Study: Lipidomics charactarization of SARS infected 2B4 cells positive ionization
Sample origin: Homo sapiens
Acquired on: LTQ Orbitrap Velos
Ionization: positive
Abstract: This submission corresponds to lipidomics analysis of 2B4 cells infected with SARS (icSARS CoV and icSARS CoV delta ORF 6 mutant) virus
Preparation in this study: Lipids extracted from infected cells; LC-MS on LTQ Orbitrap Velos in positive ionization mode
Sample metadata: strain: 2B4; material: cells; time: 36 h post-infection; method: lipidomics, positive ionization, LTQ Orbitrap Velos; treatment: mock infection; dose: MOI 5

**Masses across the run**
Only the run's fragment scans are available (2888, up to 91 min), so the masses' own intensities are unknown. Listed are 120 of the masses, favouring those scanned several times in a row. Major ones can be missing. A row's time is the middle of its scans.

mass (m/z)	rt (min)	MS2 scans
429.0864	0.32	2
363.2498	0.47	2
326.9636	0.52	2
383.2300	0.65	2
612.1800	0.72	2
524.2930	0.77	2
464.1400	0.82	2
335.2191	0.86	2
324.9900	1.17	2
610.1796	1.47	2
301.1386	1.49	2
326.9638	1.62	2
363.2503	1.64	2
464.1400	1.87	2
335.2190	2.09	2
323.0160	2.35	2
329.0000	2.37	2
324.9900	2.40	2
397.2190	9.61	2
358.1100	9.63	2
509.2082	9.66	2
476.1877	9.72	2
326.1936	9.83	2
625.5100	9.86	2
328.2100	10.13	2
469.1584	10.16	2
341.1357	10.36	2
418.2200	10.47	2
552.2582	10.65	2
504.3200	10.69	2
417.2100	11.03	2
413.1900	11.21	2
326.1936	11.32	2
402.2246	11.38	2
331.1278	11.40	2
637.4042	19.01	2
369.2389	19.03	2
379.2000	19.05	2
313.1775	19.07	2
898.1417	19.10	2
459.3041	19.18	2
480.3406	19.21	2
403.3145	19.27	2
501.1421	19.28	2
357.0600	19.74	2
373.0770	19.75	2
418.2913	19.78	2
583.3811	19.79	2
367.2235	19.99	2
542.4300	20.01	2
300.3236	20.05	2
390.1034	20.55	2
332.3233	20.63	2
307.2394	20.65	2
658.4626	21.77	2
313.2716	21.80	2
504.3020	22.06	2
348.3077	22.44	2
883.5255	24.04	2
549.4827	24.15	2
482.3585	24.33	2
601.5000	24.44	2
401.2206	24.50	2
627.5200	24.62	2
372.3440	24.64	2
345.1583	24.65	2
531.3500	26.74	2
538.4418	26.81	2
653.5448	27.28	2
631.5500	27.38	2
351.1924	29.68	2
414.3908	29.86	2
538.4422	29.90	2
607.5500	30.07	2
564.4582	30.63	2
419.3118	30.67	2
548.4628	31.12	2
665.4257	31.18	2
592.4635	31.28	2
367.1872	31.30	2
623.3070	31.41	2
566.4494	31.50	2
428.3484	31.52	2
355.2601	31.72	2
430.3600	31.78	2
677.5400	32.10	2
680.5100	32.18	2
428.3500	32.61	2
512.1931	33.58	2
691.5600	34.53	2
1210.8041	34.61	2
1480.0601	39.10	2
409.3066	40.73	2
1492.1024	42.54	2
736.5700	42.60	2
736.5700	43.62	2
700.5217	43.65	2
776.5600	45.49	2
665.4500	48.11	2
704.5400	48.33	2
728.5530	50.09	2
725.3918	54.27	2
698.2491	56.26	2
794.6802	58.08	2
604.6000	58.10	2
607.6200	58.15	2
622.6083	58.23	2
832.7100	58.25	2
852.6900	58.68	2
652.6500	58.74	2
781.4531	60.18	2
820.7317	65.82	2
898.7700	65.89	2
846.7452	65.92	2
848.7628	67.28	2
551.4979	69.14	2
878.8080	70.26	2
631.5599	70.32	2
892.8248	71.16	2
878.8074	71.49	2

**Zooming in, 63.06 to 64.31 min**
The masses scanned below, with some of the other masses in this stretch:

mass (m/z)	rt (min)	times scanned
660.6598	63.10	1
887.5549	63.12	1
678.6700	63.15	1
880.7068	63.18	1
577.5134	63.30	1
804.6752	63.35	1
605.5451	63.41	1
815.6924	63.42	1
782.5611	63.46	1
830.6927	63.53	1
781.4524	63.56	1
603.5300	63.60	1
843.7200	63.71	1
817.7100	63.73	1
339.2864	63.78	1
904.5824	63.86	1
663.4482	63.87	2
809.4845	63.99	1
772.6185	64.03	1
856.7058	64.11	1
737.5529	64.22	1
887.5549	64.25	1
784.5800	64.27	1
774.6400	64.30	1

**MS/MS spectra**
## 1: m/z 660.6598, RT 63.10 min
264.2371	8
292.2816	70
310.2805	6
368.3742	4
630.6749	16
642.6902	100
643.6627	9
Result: Likely inorganic or metal-containing ion.

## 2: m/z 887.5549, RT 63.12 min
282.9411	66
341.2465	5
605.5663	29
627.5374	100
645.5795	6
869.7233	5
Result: The ion is C45H85NaO13P+. A better scan would help confirm this.

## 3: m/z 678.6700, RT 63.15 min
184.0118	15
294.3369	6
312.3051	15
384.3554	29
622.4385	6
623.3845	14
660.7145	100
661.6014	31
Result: Ion formula probably C44H88NO3+. A better scan would help confirm this.

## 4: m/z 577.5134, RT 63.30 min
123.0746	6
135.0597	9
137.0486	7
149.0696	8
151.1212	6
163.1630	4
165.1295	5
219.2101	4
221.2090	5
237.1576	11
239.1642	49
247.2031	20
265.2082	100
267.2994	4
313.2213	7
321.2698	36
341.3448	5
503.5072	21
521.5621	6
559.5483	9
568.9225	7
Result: Ion formula probably C37H69O4+. A better scan would help confirm this.

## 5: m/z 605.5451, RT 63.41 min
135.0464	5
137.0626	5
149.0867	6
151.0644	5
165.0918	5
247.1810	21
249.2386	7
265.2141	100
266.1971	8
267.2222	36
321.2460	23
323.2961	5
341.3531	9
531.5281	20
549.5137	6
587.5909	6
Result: Ion formula probably C39H73O4+.
Peaks:
  265.2141 = C17H29O2+

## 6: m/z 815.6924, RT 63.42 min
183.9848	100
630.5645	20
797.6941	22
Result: Ion formula probably C47H96N2O6P+. A better scan would help confirm this. Much of the strong signal is not assigned to this ion.

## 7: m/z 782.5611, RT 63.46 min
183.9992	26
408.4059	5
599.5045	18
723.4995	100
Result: Ion formula probably C42H82NNaO8P+. A better scan would help confirm this.

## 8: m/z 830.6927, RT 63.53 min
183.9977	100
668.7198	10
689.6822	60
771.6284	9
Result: The ion is C48H97NO7P+. A better scan would help confirm this. Much of the strong signal is not assigned to this ion.

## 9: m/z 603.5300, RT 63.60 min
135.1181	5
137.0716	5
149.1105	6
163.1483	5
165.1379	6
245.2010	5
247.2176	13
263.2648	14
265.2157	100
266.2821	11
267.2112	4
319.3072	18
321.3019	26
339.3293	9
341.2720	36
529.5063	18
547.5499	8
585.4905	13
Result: Ion formula probably C39H71O4+.

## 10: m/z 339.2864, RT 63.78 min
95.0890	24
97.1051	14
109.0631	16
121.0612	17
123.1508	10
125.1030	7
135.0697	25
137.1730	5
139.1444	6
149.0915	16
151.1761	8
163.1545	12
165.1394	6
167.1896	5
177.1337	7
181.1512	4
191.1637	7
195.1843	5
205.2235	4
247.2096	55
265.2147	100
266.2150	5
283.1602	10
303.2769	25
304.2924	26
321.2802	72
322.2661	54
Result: Small ions: 163.1545 C6H19N4O+.

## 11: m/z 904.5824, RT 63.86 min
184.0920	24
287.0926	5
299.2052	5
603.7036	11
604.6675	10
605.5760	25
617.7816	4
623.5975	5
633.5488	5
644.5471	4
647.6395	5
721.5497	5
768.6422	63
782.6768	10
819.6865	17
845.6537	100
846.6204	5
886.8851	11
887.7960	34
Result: Ion formula probably C47H87NO13P+. Much of the strong signal is not assigned to this ion.

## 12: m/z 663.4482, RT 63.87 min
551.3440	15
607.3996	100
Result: The ion is C42H64O4P+. A better scan would help confirm this. Much of the strong signal is not assigned to this ion.

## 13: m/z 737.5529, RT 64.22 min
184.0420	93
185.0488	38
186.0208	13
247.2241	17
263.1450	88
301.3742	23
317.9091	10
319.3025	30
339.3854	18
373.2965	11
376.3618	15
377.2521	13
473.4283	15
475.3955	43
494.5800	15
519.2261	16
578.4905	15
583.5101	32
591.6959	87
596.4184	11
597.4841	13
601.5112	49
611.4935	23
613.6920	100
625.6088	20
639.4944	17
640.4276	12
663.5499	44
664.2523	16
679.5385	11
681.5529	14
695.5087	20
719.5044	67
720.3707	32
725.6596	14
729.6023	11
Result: Ion formula probably C42H78N2O6P+. A better scan would help confirm this.

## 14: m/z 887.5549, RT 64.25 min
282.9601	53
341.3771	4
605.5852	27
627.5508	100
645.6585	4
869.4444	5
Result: Ion C45H85NaO13P+, likely [M+Na]+ of C45H85O13P; structure open. A better scan would help confirm this.
Peaks:
  627.5508 = C38H75O6+

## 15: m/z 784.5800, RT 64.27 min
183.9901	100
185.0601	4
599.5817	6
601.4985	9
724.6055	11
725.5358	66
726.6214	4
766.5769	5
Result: Ion formula probably C44H83NO8P+. A better scan would help confirm this.
Peaks:
  183.9901 = C7H5O4P+•

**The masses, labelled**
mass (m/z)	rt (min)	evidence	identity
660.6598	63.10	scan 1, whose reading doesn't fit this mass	no label
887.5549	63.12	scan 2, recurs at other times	probably C45H85NaO13P+ (perhaps background, or a peak's tail)
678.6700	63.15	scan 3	tentatively C44H88NO3+
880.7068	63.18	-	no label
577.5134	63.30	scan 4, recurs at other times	tentatively C37H69O4+ (perhaps background, or a peak's tail)
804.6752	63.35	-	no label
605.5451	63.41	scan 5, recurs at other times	tentatively C39H73O4+ (perhaps background, or a peak's tail)
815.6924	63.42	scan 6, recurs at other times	tentatively C47H96N2O6P+ (the spectrum may be mixed) (perhaps background, or a peak's tail)
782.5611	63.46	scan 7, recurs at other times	tentatively C42H82NNaO8P+ (perhaps background, or a peak's tail)
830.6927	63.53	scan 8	probably C48H97NO7P+ (the spectrum may be mixed)
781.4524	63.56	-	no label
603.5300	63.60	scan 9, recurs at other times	tentatively C39H71O4+ (perhaps background, or a peak's tail)
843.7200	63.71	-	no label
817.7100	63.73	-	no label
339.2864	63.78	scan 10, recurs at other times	no label (perhaps background, or a peak's tail)
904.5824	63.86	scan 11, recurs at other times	tentatively C47H87NO13P+ (the spectrum may be mixed) (perhaps background, or a peak's tail)
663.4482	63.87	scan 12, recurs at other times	probably C42H64O4P+ (the spectrum may be mixed) (perhaps background, or a peak's tail)
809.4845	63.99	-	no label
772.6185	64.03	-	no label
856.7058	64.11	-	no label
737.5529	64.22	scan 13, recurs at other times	tentatively C42H78N2O6P+ (perhaps background, or a peak's tail)
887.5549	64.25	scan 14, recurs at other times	probably C45H85O13P [M+Na]+ (perhaps background, or a peak's tail)
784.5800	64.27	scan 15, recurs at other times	tentatively C44H83NO8P+ (perhaps background, or a peak's tail)
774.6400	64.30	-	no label